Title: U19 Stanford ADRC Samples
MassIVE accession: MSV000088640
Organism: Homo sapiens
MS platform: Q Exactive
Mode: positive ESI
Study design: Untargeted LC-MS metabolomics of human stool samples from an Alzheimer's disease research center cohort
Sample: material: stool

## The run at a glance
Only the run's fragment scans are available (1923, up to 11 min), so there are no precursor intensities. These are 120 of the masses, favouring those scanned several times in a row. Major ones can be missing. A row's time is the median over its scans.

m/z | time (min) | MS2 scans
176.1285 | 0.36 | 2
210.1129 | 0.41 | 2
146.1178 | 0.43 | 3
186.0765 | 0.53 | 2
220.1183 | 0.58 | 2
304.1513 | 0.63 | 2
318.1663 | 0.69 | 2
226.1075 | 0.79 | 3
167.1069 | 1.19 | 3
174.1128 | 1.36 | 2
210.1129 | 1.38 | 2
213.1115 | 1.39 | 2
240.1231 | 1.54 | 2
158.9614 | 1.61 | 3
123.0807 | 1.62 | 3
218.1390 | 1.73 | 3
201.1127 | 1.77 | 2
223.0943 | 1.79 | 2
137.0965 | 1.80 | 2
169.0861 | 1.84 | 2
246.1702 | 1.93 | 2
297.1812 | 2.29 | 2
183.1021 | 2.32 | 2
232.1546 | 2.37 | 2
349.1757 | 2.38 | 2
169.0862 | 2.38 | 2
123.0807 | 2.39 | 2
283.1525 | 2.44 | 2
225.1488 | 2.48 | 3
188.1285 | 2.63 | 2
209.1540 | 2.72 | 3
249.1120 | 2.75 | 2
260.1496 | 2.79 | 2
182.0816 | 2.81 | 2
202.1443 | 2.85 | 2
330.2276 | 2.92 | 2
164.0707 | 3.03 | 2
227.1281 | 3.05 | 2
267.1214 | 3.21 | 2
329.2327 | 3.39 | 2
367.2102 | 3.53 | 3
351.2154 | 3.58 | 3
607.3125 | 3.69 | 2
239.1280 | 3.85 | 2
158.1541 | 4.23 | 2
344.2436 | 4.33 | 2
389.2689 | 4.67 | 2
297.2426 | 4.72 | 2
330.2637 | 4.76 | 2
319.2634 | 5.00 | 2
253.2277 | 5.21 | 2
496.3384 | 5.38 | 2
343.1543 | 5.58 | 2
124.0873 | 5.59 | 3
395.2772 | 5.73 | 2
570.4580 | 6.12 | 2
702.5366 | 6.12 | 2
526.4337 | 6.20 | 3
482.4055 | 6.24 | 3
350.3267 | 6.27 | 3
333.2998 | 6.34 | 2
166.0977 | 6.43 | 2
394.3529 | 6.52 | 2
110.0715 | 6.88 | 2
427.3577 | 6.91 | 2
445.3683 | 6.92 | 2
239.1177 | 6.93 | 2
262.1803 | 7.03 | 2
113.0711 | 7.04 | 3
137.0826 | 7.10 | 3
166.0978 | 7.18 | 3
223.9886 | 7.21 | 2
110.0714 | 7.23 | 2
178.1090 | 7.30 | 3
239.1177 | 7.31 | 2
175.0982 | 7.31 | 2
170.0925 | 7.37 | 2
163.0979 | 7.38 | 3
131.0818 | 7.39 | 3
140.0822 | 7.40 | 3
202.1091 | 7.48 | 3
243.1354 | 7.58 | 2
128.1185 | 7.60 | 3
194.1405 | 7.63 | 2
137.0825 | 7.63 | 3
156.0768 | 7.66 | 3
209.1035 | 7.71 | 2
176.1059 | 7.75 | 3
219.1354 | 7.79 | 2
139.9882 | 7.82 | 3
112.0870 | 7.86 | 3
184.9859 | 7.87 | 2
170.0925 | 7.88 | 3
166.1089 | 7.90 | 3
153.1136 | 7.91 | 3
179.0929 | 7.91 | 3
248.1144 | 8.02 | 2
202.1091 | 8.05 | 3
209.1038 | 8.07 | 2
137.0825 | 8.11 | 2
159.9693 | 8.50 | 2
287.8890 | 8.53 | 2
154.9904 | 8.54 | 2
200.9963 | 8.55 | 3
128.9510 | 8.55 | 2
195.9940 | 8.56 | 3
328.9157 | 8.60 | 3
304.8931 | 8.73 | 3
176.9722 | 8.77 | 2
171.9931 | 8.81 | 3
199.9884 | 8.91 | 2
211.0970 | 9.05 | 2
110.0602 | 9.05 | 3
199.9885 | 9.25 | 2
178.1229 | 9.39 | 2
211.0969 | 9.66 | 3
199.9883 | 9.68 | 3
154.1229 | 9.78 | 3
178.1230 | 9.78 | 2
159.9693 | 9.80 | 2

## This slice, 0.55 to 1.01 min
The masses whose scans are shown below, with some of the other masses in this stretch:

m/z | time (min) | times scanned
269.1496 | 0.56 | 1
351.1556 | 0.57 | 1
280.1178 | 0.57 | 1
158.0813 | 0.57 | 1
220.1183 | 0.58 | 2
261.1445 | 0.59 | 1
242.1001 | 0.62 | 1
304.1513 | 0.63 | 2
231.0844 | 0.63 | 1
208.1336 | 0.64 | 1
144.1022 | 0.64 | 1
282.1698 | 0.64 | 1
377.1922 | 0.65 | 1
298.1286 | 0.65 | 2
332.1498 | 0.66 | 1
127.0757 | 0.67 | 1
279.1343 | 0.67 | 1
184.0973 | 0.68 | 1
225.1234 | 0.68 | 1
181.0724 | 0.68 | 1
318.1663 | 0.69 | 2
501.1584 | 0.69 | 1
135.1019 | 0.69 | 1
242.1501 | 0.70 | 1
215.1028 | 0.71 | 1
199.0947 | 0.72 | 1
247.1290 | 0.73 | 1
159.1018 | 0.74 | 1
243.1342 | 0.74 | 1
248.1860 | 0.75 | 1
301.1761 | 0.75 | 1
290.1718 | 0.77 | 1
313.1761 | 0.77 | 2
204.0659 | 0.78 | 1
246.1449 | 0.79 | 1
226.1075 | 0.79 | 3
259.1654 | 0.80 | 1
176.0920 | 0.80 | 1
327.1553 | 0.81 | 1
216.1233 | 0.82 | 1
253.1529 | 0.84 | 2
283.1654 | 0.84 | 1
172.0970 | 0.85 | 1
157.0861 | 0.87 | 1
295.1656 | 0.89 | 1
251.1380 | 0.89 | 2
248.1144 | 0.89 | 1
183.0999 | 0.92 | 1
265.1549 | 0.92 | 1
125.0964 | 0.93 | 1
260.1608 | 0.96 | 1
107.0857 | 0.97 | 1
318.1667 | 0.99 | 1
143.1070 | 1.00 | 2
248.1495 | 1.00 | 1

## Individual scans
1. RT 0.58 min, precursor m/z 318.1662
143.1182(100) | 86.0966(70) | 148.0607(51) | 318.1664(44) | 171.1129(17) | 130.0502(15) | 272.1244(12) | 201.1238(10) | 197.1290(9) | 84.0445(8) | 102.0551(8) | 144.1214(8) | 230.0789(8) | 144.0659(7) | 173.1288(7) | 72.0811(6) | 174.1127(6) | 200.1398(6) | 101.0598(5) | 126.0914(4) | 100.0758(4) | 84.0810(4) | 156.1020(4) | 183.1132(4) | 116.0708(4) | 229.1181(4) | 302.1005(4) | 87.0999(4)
Likely formula C13H23N3O6 ([M+H]+, ion C13H24N3O6+). Estimated probability 0.95.
Fragment ions:
72.0811 C4H10N+
84.0445 C4H6NO+
84.0810 C5H10N+
86.0966 C5H12N+
100.0758 C5H10NO+
101.0598 C5H9O2+
102.0551 C4H8NO2+
116.0708 C5H10NO2+
126.0914 C7H12NO+
130.0502 C5H8NO3+
143.1182 C7H15N2O+
144.0659 C6H10NO3+
148.0607 C5H10NO4+
156.1020 C8H14NO2+
171.1129 C8H15N2O2+
173.1288 C8H17N2O2+
174.1127 C8H16NO3+
183.1132 C9H15N2O2+
197.1290 C10H17N2O2+
200.1398 C9H18N3O2+
201.1238 C9H17N2O3+
272.1244 C11H18N3O5+ (loss of C2H6O)
318.1664 C13H24N3O6+ (precursor)

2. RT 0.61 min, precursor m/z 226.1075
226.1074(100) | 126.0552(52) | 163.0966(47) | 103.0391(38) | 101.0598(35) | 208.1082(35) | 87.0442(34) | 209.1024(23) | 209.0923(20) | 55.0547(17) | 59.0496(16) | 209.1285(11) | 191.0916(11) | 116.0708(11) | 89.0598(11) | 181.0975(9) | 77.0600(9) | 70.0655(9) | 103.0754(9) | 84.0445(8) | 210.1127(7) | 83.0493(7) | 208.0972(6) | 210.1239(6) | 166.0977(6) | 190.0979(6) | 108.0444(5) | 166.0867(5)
Likely formula C11H15NO4 ([M+H]+, ion C11H16NO4+). Estimated probability 0.76.
Fragment ions:
55.0547 C4H7+
59.0496 C3H7O+
70.0655 C4H8N+
77.0600 C3H9O2+
83.0493 C5H7O+
84.0445 C4H6NO+
87.0442 C4H7O2+
89.0598 C4H9O2+
101.0598 C5H9O2+
103.0391 C4H7O3+
103.0754 C5H11O2+
108.0444 C6H6NO+
116.0708 C5H10NO2+
126.0552 C6H8NO2+
166.0867 C9H12NO2+ (loss of C2H4O2)
208.0972 C11H14NO3+ (loss of H2O)
226.1074 C11H16NO4+ (precursor)

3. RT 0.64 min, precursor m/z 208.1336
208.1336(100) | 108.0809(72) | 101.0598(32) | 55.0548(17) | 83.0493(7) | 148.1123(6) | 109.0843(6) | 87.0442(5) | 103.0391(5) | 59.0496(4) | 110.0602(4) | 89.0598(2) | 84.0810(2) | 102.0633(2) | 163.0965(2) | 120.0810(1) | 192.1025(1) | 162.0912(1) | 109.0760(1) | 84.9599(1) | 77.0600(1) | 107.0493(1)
Ion formula C12H18NO2+; adduct and structure open. Estimated probability 1.00.
Fragment ions:
55.0548 C4H7+
59.0496 C3H7O+
83.0493 C5H7O+
87.0442 C4H7O2+
101.0598 C5H9O2+
108.0809 C7H10N+
110.0602 C6H8NO+ (loss of C6H10O)
148.1123 C10H14N+ (loss of C2H4O2)
208.1336 C12H18NO2+ (precursor)

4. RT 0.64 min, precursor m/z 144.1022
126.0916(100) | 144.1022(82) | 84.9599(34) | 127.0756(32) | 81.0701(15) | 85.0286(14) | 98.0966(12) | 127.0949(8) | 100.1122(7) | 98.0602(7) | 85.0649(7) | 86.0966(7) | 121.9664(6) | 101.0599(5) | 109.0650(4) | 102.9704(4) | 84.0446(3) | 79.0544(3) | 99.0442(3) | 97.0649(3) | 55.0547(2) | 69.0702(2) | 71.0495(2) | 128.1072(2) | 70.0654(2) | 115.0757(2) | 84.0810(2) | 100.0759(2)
Ion formula C7H14NO2+; adduct and structure open. Estimated probability 0.97.
Fragment ions:
81.0701 C6H9+ (loss of CH5NO2)
85.0286 C4H5O2+ (loss of C3H9N)
85.0649 C5H9O+ (loss of C2H5NO)
86.0966 C5H12N+ (loss of C2H2O2)
98.0602 C5H8NO+ (loss of C2H6O)
98.0966 C6H12N+ (loss of CH2O2)
100.1122 C6H14N+ (loss of CO2)
101.0599 C5H9O2+ (loss of C2H5N)
109.0650 C7H9O+ (loss of H2O + NH3)
126.0916 C7H12NO+ (loss of H2O)
127.0756 C7H11O2+ (loss of NH3)
144.1022 C7H14NO2+ (precursor)

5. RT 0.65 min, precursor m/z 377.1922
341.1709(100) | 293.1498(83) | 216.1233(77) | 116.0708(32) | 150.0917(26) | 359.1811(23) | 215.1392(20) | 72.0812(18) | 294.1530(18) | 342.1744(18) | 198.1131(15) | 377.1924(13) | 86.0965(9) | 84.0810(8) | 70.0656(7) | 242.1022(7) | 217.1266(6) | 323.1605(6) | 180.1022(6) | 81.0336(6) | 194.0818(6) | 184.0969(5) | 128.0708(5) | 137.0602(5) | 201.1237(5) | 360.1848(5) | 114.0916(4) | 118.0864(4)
Likely formula C16H28N2O8 ([M+H]+, ion C16H29N2O8+). Estimated probability 0.89. Likely class: Carboxylic acids and derivatives.
Candidates for C16H28N2O8 [M+H]+, with the chance of each:
0.09 CC(C)C(NCC(=O)C(O)C(O)C(O)CO)C(=O)N1CCCC1C(=O)O (in silico)
0.05 CC(C)C(NCC1(O)OC(CO)C(O)C1O)C(=O)N1CCCC1C(=O)O (in silico)
0.86 something else
Fragment ions:
70.0656 C4H8N+
72.0812 C4H10N+
81.0336 C5H5O+
84.0810 C5H10N+
86.0965 C5H12N+
114.0916 C6H12NO+
116.0708 C5H10NO2+
118.0864 C5H12NO2+
128.0708 C6H10NO2+
137.0602 C8H9O2+
150.0917 C9H12NO+
180.1022 C10H14NO2+
184.0969 C9H14NO3+
194.0818 C10H12NO3+
198.1131 C10H16NO3+
201.1237 C9H17N2O3+
215.1392 C10H19N2O3+
216.1233 C10H18NO4+
242.1022 C11H16NO5+
293.1498 C15H21N2O4+
323.1605 C16H23N2O5+ (loss of 3 H2O)
341.1709 C16H25N2O6+ (loss of 2 H2O)
359.1811 C16H27N2O7+ (loss of H2O)
377.1924 C16H29N2O8+ (precursor)

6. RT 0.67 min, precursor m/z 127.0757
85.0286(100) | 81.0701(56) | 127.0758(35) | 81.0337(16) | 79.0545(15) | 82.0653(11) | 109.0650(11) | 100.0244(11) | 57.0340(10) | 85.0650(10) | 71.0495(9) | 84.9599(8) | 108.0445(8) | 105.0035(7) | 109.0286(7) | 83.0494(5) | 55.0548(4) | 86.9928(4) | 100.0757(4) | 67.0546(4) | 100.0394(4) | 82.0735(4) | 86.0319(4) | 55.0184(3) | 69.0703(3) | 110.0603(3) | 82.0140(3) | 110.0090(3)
Ion formula C7H11O2+; adduct and structure open. Estimated probability 1.00.
Fragment ions:
55.0548 C4H7+ (loss of C3H4O2)
57.0340 C3H5O+ (loss of C4H6O)
67.0546 C5H7+ (loss of C2H4O2)
71.0495 C4H7O+ (loss of C3H4O)
79.0545 C6H7+ (loss of CH4O2)
81.0337 C5H5O+ (loss of C2H6O)
81.0701 C6H9+ (loss of CH2O2)
83.0494 C5H7O+ (loss of C2H4O)
85.0286 C4H5O2+ (loss of C3H6)
85.0650 C5H9O+ (loss of C2H2O)
109.0650 C7H9O+ (loss of H2O)
127.0758 C7H11O2+ (precursor)

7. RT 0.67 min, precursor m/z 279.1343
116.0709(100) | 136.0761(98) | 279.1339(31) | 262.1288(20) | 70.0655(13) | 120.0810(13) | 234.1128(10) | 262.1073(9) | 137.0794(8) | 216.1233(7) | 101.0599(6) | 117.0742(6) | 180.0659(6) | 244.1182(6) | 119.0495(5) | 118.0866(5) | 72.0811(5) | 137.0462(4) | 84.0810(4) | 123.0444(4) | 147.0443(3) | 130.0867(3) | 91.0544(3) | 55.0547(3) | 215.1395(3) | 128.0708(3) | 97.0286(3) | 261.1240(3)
Level 3: C14H18N2O4 | [M+H]+ | tyrosyl-proline or isomer | NC(Cc1ccc(O)cc1)C(=O)N1CCCC1C(=O)O. (Organic acids and derivatives / Carboxylic acids and derivatives).
Fragment ions:
70.0655 C4H8N+
72.0811 C4H10N+
84.0810 C5H10N+
91.0544 C7H7+
116.0709 C5H10NO2+
119.0495 C8H7O+
120.0810 C8H10N+
136.0761 C8H10NO+
147.0443 C9H7O2+
234.1128 C13H16NO3+ (loss of CH3NO)
262.1073 C14H16NO4+ (loss of NH3)
279.1339 C14H19N2O4+ (precursor)

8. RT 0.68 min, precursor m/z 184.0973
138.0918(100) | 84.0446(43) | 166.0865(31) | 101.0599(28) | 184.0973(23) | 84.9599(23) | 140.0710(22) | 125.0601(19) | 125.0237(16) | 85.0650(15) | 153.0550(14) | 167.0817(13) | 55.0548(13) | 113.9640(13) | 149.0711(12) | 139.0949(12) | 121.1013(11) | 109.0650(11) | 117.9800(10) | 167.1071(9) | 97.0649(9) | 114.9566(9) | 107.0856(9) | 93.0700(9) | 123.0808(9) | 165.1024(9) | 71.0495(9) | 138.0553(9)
Ion formula C9H14NO3+; adduct and structure open. Estimated probability 1.00.
Fragment ions:
55.0548 C4H7+
71.0495 C4H7O+
84.0446 C4H6NO+
85.0650 C5H9O+ (loss of C4H5NO2)
93.0700 C7H9+ (loss of C2H5NO3)
97.0649 C6H9O+ (loss of C3H5NO2)
101.0599 C5H9O2+ (loss of C4H5NO)
107.0856 C8H11+ (loss of CH3NO3)
109.0650 C7H9O+ (loss of C2H5NO2)
123.0808 C8H11O+ (loss of CH3NO2)
125.0237 C6H5O3+ (loss of C3H9N)
125.0601 C7H9O2+ (loss of C2H5NO)
138.0553 C7H8NO2+ (loss of C2H6O)
138.0918 C8H12NO+ (loss of CH2O2)
140.0710 C7H10NO2+ (loss of C2H4O)
153.0550 C8H9O3+ (loss of CH5N)
166.0865 C9H12NO2+ (loss of H2O)
184.0973 C9H14NO3+ (precursor)

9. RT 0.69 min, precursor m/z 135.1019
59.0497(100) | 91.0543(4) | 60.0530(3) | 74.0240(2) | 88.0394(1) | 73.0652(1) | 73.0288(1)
Likely formula C6H14O3 ([M+H]+, ion C6H15O3+). Estimated probability 0.98. Likely class: Organooxygen compounds.
Candidates for C6H14O3 [M+H]+, with the chance of each:
0.44 Diglyme, COCCOCCOC
0.04 poly(propylene glycol) macromolecule, CC(O)COC(C)CO
0.52 something else
Fragment ions:
59.0497 C3H7O+ (loss of C3H8O2)

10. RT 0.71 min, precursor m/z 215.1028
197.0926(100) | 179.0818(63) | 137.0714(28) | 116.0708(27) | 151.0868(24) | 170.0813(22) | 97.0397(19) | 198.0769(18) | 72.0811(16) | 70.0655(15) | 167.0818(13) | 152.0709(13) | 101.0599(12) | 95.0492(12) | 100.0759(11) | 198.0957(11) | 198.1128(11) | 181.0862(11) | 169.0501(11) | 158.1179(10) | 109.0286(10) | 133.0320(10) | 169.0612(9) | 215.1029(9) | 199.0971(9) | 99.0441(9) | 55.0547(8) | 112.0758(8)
Likely formula C9H14N2O4 ([M+H]+, ion C9H15N2O4+). Estimated probability 0.89.
Candidates for C9H14N2O4 [M+H]+, with the chance of each:
0.09 O=C(O)CCCC1OCC2NC(=O)NC21 (in silico)
0.04 O=C1NC(O)C=CN1C1CCC(CO)O1
0.03 O=C(O)CCC1(C2CC2)NC(O)NC1=O
0.84 something else
Fragment ions:
55.0547 C4H7+
70.0655 C4H8N+
72.0811 C4H10N+
95.0492 C6H7O+
97.0397 C4H5N2O+
99.0441 C5H7O2+
100.0759 C5H10NO+
101.0599 C5H9O2+
109.0286 C6H5O2+
112.0758 C6H10NO+
116.0708 C5H10NO2+ (loss of C4H5NO2)
137.0714 C7H9N2O+ (loss of C2H6O3)
151.0868 C8H11N2O+ (loss of CH2O2 + H2O)
152.0709 C8H10NO2+ (loss of CH5NO2)
167.0818 C8H11N2O2+ (loss of CH4O2)
169.0501 C8H9O4+ (loss of CH6N2)
169.0612 C7H9N2O3+ (loss of C2H6O)
170.0813 C8H12NO3+ (loss of CH3NO)
179.0818 C9H11N2O2+ (loss of 2 H2O)
197.0926 C9H13N2O3+ (loss of H2O)
198.0769 C9H12NO4+ (loss of NH3)
215.1029 C9H15N2O4+ (precursor)

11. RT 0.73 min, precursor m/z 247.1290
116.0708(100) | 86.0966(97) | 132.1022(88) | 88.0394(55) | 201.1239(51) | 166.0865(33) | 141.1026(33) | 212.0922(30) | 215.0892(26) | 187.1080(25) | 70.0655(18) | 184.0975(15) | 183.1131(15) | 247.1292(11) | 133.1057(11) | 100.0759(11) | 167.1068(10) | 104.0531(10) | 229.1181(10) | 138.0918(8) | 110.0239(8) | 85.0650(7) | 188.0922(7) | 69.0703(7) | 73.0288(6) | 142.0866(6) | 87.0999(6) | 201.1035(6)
Ion formula C10H19N2O5+; adduct and structure open. Estimated probability 1.00. Likely class: Carboxylic acids and derivatives.
Fragment ions:
69.0703 C5H9+
70.0655 C4H8N+
73.0288 C3H5O2+
85.0650 C5H9O+
86.0966 C5H12N+
88.0394 C3H6NO2+
100.0759 C5H10NO+
110.0239 C5H4NO2+
116.0708 C5H10NO2+
132.1022 C6H14NO2+
138.0918 C8H12NO+
141.1026 C7H13N2O+
142.0866 C7H12NO2+
166.0865 C9H12NO2+
183.1131 C9H15N2O2+ (loss of CH2O2 + H2O)
184.0975 C9H14NO3+ (loss of CH5NO2)
187.1080 C8H15N2O3+ (loss of C2H4O2)
188.0922 C8H14NO4+ (loss of C2H5NO)
201.1239 C9H17N2O3+ (loss of CH2O2)
212.0922 C10H14NO4+ (loss of H2O + NH3)
229.1181 C10H17N2O4+ (loss of H2O)
247.1292 C10H19N2O5+ (precursor)

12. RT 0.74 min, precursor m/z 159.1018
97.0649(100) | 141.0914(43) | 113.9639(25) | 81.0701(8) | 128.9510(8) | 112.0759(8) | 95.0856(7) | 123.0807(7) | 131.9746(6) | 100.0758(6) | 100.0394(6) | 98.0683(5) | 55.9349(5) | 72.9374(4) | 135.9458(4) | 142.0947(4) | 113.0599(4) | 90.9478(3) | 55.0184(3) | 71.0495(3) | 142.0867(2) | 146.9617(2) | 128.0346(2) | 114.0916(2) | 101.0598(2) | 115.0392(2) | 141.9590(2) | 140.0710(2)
Likely formula C8H14O3 ([M+H]+, ion C8H15O3+). Estimated probability 0.93.
Fragment ions:
81.0701 C6H9+ (loss of C2H6O3)
95.0856 C7H11+ (loss of CH2O2 + H2O)
97.0649 C6H9O+ (loss of C2H6O2)
123.0807 C8H11O+ (loss of 2 H2O)
141.0914 C8H13O2+ (loss of H2O)

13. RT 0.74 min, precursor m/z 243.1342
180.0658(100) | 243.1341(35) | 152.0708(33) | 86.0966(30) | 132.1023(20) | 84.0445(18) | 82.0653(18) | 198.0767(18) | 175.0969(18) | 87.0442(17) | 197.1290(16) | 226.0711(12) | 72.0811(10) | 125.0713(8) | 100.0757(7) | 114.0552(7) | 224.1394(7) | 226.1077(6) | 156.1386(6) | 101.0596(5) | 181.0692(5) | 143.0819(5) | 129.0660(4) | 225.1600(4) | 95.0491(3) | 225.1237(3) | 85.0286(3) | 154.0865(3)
Elutes with scan 2, and together they fit one molecule, C11H15NO4, as [M+H]+ there and [M+NH4]+ here. That would make the ion C11H19N2O4+.
Fragment ions:
72.0811 C4H10N+
82.0653 C5H8N+
84.0445 C4H6NO+
86.0966 C5H12N+
87.0442 C4H7O2+
100.0757 C5H10NO+
101.0596 C5H9O2+
114.0552 C5H8NO2+
125.0713 C6H9N2O+
129.0660 C5H9N2O2+
132.1023 C6H14NO2+
143.0819 C6H11N2O2+
152.0708 C8H10NO2+ (loss of C3H9NO2)
156.1386 C9H18NO+ (loss of C2HNO3)
175.0969 C8H15O4+ (loss of C3H4N2)
180.0658 C9H10NO3+
197.1290 C10H17N2O2+ (loss of CH2O2)
198.0767 C9H12NO4+ (loss of C2H7N)
226.1077 C11H16NO4+ (loss of NH3)
243.1341 C11H19N2O4+ (precursor)

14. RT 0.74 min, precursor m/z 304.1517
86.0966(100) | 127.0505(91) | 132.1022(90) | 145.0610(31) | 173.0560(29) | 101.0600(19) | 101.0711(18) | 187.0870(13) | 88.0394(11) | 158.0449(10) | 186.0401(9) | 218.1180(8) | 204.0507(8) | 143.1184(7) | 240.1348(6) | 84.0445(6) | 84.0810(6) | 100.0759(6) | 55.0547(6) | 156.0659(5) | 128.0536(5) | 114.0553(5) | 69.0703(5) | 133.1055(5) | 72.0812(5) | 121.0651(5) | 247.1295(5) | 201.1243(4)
Likely formula C12H21N3O6 ([M+H]+, ion C12H22N3O6+). Estimated probability 0.98.
Candidates for C12H21N3O6 [M+H]+, with the chance of each:
0.10 Gly-Asp-Leu, CC(C)CC(NC(=O)C(CC(=O)O)NC(=O)CN)C(=O)O
0.90 something else
Fragment ions:
55.0547 C4H7+
69.0703 C5H9+
72.0812 C4H10N+
84.0445 C4H6NO+
84.0810 C5H10N+
86.0966 C5H12N+
88.0394 C3H6NO2+
100.0759 C5H10NO+
101.0600 C5H9O2+
101.0711 C4H9N2O+
114.0553 C5H8NO2+
121.0651 C8H9O+
127.0505 C5H7N2O2+
132.1022 C6H14NO2+
143.1184 C7H15N2O+
145.0610 C5H9N2O3+
156.0659 C7H10NO3+
158.0449 C6H8NO4+
173.0560 C6H9N2O4+
186.0401 C7H8NO5+
187.0870 C11H11N2O+
201.1243 C9H17N2O3+
204.0507 C7H10NO6+
240.1348 C11H18N3O3+ (loss of CH2O2 + H2O)
247.1295 C10H19N2O5+ (loss of C2H3NO)

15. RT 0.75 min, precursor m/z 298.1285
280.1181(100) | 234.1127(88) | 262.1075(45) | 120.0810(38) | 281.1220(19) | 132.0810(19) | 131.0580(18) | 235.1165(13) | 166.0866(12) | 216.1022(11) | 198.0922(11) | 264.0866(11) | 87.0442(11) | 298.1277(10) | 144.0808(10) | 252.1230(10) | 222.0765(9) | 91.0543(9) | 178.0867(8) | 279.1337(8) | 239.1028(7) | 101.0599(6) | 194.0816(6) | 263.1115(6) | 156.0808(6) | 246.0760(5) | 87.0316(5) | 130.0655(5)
Likely formula C14H19NO6 ([M+H]+, ion C14H20NO6+). Estimated probability 0.96. Likely class: Carboxylic acids and derivatives.
Candidates for C14H19NO6 [M+H]+, with the chance of each:
0.24 O=C(O)C(Cc1ccccc1)NCC1(O)OCC(O)C1O
0.19 O=C(O)C(Cc1ccccc1)NCC(=O)C(O)C(O)CO
0.57 something else
Fragment ions:
87.0442 C4H7O2+
91.0543 C7H7+
101.0599 C5H9O2+
120.0810 C8H10N+
130.0655 C9H8N+
132.0810 C9H10N+
144.0808 C10H10N+
156.0808 C11H10N+
166.0866 C9H12NO2+
178.0867 C10H12NO2+
194.0816 C10H12NO3+
198.0922 C13H12NO+
216.1022 C13H14NO2+
222.0765 C11H12NO4+ (loss of C3H8O2)
234.1127 C13H16NO3+ (loss of CH2O2 + H2O)
246.0760 C13H12NO4+
252.1230 C13H18NO4+ (loss of CH2O2)
262.1075 C14H16NO4+ (loss of 2 H2O)
264.0866 C13H14NO5+
280.1181 C14H18NO5+ (loss of H2O)
298.1277 C14H20NO6+ (precursor)

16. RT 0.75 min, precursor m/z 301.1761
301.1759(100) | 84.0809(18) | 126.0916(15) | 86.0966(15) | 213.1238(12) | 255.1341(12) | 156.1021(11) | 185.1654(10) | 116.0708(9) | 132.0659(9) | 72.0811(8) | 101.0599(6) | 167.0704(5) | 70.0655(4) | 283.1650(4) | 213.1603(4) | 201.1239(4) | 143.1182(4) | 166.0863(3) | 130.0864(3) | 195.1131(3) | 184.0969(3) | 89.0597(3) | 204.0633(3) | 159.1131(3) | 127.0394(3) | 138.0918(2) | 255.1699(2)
Ion formula C14H25N2O5+; adduct and structure open. Estimated probability 0.99. Likely class: Carboxylic acids and derivatives.
Fragment ions:
70.0655 C4H8N+
72.0811 C4H10N+
84.0809 C5H10N+
86.0966 C5H12N+
89.0597 C4H9O2+
101.0599 C5H9O2+
116.0708 C5H10NO2+
126.0916 C7H12NO+
127.0394 C6H7O3+
130.0864 C6H12NO2+
132.0659 C5H10NO3+
138.0918 C8H12NO+
143.1182 C7H15N2O+
156.1021 C8H14NO2+
159.1131 C7H15N2O2+
166.0863 C9H12NO2+
167.0704 C9H11O3+
184.0969 C9H14NO3+
185.1654 C10H21N2O+
195.1131 C10H15N2O2+
201.1239 C9H17N2O3+
213.1238 C10H17N2O3+ (loss of C4H8O2)
213.1603 C11H21N2O2+ (loss of C3H4O3)
255.1341 C12H19N2O4+ (loss of C2H6O)
255.1699 C13H23N2O3+ (loss of CH2O2)
283.1650 C14H23N2O4+ (loss of H2O)
301.1759 C14H25N2O5+ (precursor)

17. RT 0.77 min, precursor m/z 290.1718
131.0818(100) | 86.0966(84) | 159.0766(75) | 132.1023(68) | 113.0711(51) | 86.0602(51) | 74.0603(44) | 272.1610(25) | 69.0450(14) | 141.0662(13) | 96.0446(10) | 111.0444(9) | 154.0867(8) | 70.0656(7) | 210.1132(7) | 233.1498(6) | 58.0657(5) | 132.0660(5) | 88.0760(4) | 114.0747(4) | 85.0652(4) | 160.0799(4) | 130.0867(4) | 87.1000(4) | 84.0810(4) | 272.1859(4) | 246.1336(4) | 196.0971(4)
Likely formula C12H23N3O5 ([M+H]+, ion C12H24N3O5+). Estimated probability 0.97. Likely class: Carboxylic acids and derivatives.
Candidates for C12H23N3O5 [M+H]+, with the chance of each:
0.12 Gly-Thr-Leu, CC(C)CC(NC(=O)C(NC(=O)CN)C(C)O)C(=O)O
0.03 Ser-Ala-Leu, CC(C)CC(NC(=O)C(C)NC(=O)C(N)CO)C(=O)O
0.85 something else
Fragment ions:
58.0657 C3H8N+
69.0450 C3H5N2+
70.0656 C4H8N+
74.0603 C3H8NO+
85.0652 C5H9O+
86.0602 C4H8NO+
86.0966 C5H12N+
88.0760 C4H10NO+
96.0446 C5H6NO+
111.0444 C6H7O2+
113.0711 C5H9N2O+
130.0867 C6H12NO2+
131.0818 C5H11N2O2+
132.0660 C5H10NO3+
132.1023 C6H14NO2+
141.0662 C6H9N2O2+
154.0867 C8H12NO2+
159.0766 C6H11N2O3+
210.1132 C11H16NO3+
233.1498 C10H21N2O4+ (loss of C2H3NO)
272.1610 C12H22N3O4+ (loss of H2O)

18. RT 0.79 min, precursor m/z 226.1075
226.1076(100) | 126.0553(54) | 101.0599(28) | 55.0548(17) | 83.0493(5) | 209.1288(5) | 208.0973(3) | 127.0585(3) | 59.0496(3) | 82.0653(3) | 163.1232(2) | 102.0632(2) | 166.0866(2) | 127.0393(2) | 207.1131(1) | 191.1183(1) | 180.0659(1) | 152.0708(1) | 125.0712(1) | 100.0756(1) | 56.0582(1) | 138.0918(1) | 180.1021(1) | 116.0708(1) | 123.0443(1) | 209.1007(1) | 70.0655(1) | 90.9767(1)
Likely formula C11H15NO4 ([M+H]+, ion C11H16NO4+). Estimated probability 0.94.
Candidates for C11H15NO4 [M+H]+, with the chance of each:
0.17 5-(3-hydroxy-2-methyl-4-oxo-1-pyridinyl)pentanoic acid, Cc1c(O)c(=O)ccn1CCCCC(=O)O
0.06 Cc1cc(O)cc(=O)n1CCCCC(=O)O (in silico)
0.77 something else
Fragment ions:
55.0548 C4H7+
59.0496 C3H7O+
82.0653 C5H8N+
83.0493 C5H7O+
101.0599 C5H9O2+
126.0553 C6H8NO2+
208.0973 C11H14NO3+ (loss of H2O)
226.1076 C11H16NO4+ (precursor)

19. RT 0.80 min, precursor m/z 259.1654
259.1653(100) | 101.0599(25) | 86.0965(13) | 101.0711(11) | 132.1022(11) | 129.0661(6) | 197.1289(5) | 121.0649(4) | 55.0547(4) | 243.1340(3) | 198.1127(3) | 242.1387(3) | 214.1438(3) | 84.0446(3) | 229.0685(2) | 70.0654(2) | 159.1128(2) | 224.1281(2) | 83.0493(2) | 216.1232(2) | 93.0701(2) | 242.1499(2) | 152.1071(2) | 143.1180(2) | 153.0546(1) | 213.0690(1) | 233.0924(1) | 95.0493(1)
Ion formula C12H23N2O4+; adduct and structure open. Estimated probability 0.99. Likely class: Carboxylic acids and derivatives.
Fragment ions:
55.0547 C4H7+
70.0654 C4H8N+
83.0493 C5H7O+
84.0446 C4H6NO+
86.0965 C5H12N+
93.0701 C7H9+
95.0493 C6H7O+
101.0599 C5H9O2+
101.0711 C4H9N2O+
121.0649 C8H9O+
129.0661 C5H9N2O2+
132.1022 C6H14NO2+
143.1180 C7H15N2O+
152.1071 C9H14NO+
159.1128 C7H15N2O2+
197.1289 C10H17N2O2+ (loss of C2H6O2)
198.1127 C10H16NO3+ (loss of C2H7NO)
214.1438 C11H20NO3+ (loss of CH3NO)
216.1232 C10H18NO4+ (loss of C2H5N)
224.1281 C12H18NO3+ (loss of H2O + NH3)
242.1387 C12H20NO4+ (loss of NH3)
243.1340 C11H19N2O4+ (loss of CH4)
259.1653 C12H23N2O4+ (precursor)

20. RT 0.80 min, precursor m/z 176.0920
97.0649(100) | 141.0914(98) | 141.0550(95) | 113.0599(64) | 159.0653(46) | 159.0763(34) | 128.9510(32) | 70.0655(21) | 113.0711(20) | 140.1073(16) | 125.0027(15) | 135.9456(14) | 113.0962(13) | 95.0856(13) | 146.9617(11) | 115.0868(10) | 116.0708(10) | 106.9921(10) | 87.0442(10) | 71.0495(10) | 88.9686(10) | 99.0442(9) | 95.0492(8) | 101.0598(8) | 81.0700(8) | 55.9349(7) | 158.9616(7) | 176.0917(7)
Ion formula C7H14NO4+; adduct and structure open. May be an in-source fragment. Estimated probability 0.95.
Fragment ions:
71.0495 C4H7O+
81.0700 C6H9+ (loss of CH5NO4)
87.0442 C4H7O2+ (loss of C3H7NO2)
95.0492 C6H7O+
97.0649 C6H9O+ (loss of CH5NO3)
99.0442 C5H7O2+ (loss of C2H7NO2)
101.0598 C5H9O2+ (loss of C2H5NO2)
113.0599 C6H9O2+ (loss of CH5NO2)
141.0550 C7H9O3+ (loss of H2O + NH3)
159.0653 C7H11O4+ (loss of NH3)
176.0917 C7H14NO4+ (precursor)

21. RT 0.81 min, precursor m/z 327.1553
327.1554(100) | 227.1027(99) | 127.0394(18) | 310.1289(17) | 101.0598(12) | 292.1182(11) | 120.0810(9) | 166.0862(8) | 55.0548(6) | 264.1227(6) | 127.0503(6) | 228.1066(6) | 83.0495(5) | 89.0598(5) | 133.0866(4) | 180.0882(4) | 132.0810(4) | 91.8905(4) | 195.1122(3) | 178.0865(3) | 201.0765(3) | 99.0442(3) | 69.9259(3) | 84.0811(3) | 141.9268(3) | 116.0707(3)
Ion formula probably C15H23N2O6+. Estimated probability 0.78.
Fragment ions:
55.0548 C4H7+
83.0495 C5H7O+
89.0598 C4H9O2+
101.0598 C5H9O2+
120.0810 C8H10N+
127.0394 C6H7O3+
127.0503 C5H7N2O2+
133.0866 C6H13O3+
166.0862 C9H12NO2+
227.1027 C10H15N2O4+
264.1227 C14H18NO4+ (loss of CH5NO2)
292.1182 C15H18NO5+ (loss of H2O + NH3)
310.1289 C15H20NO6+ (loss of NH3)
327.1554 C15H23N2O6+ (precursor)

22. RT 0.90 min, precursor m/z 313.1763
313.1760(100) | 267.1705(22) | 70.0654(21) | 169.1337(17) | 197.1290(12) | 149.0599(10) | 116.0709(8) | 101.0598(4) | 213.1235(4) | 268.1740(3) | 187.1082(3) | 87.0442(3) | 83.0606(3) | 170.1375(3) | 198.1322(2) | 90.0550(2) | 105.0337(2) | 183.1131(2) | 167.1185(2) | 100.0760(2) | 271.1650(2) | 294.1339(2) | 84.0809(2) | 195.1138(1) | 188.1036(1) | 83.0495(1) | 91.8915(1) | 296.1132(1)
Ion formula probably C15H25N2O5+. This ion alone may not settle the call. Estimated probability 0.90.
Fragment ions:
70.0654 C4H8N+
83.0495 C5H7O+
83.0606 C4H7N2+
84.0809 C5H10N+
87.0442 C4H7O2+
90.0550 C3H8NO2+
100.0760 C5H10NO+
101.0598 C5H9O2+
105.0337 C7H5O+
116.0709 C5H10NO2+
149.0599 C9H9O2+
167.1185 C9H15N2O+
169.1337 C9H17N2O+
183.1131 C9H15N2O2+
187.1082 C8H15N2O3+
195.1138 C10H15N2O2+
197.1290 C10H17N2O2+
213.1235 C10H17N2O3+
267.1705 C14H23N2O3+ (loss of CH2O2)
271.1650 C13H23N2O4+ (loss of C2H2O)
313.1760 C15H25N2O5+ (precursor)

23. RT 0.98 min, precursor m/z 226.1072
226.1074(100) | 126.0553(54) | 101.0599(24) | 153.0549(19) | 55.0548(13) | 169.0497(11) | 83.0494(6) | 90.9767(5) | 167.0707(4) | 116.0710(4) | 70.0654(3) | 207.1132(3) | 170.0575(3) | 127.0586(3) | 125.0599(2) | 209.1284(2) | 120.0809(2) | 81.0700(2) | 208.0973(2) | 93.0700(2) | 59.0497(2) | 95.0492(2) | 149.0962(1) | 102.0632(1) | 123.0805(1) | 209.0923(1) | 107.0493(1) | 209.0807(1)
Likely formula C11H15NO4 ([M+H]+, ion C11H16NO4+). Estimated probability 0.82.
Candidates for C11H15NO4 [M+H]+, with the chance of each:
0.17 5-(3-hydroxy-2-methyl-4-oxo-1-pyridinyl)pentanoic acid, Cc1c(O)c(=O)ccn1CCCCC(=O)O
0.83 something else
Fragment ions:
55.0548 C4H7+
70.0654 C4H8N+
83.0494 C5H7O+
101.0599 C5H9O2+
116.0710 C5H10NO2+
125.0599 C7H9O2+
126.0553 C6H8NO2+
153.0549 C8H9O3+ (loss of C3H7NO)
167.0707 C9H11O3+ (loss of C2H5NO)
169.0497 C8H9O4+ (loss of C3H7N)
226.1074 C11H16NO4+ (precursor)

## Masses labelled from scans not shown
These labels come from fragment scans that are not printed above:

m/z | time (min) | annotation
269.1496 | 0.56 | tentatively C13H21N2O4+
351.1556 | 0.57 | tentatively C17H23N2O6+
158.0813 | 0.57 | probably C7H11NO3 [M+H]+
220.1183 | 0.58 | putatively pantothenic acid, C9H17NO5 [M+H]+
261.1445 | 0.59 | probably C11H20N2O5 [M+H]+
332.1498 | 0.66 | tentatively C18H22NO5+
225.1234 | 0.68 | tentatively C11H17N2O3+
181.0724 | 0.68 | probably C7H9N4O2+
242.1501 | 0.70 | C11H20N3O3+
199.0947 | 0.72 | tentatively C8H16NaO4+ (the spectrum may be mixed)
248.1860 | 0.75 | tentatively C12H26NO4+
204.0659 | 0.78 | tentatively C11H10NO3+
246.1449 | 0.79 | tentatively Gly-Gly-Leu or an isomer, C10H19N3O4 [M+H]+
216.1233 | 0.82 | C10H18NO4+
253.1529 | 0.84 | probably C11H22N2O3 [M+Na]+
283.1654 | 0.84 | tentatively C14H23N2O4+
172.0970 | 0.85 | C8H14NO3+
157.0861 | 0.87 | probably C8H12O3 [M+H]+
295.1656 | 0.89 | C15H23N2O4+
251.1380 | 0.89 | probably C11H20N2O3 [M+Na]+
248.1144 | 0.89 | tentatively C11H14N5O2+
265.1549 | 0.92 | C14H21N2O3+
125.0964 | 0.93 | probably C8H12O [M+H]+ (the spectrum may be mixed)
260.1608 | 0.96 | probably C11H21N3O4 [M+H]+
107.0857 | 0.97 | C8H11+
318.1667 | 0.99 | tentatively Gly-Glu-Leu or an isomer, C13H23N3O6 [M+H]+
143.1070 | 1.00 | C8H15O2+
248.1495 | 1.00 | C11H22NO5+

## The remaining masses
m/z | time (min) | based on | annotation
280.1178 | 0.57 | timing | probably [M+H-H2O]+ of the molecule that gives 298.1286 (C14H19NO6)
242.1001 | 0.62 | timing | probably [M+Na]+ of the molecule that gives 220.1183 (putatively pantothenic acid)
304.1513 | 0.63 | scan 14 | probably C12H21N3O6 [M+H]+
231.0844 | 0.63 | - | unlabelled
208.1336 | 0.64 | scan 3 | C12H18NO2+
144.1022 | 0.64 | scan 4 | C7H14NO2+
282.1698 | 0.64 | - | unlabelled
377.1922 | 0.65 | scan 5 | probably C16H28N2O8 [M+H]+
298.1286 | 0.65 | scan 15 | probably C14H19NO6 [M+H]+
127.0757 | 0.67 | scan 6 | C7H11O2+
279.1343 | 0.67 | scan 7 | tentatively tyrosyl-proline or an isomer, C14H18N2O4 [M+H]+
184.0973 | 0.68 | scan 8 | C9H14NO3+
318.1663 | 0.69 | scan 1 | probably C13H23N3O6 [M+H]+
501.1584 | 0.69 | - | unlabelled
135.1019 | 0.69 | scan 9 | probably C6H14O3 [M+H]+
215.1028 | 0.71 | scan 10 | probably C9H14N2O4 [M+H]+
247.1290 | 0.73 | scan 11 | C10H19N2O5+
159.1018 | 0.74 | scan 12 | probably C8H14O3 [M+H]+
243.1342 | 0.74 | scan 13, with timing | probably [M+NH4]+ of the molecule that gives 226.1075 (C11H15NO4)
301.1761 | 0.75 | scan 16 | C14H25N2O5+
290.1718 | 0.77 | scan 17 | probably C12H23N3O5 [M+H]+
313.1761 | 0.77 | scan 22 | tentatively C15H25N2O5+
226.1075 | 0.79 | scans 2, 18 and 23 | probably C11H15NO4 [M+H]+
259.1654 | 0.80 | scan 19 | C12H23N2O4+
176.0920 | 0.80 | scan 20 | C7H14NO4+
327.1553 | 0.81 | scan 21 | tentatively C15H23N2O6+
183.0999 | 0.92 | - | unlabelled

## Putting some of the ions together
- At 0.58 min, 2 masses probably come from one molecule, putatively pantothenic acid (C9H17NO5): 220.1183 [M+H]+ and 242.1001 [M+Na]+.
- At 0.65 min, 2 masses probably come from one molecule, C14H19NO6: 298.1286 [M+H]+ and 280.1178 [M+H-H2O]+.
- At 0.79 min, 2 masses probably come from one molecule, C11H15NO4: 226.1075 [M+H]+ and 243.1342 [M+NH4]+.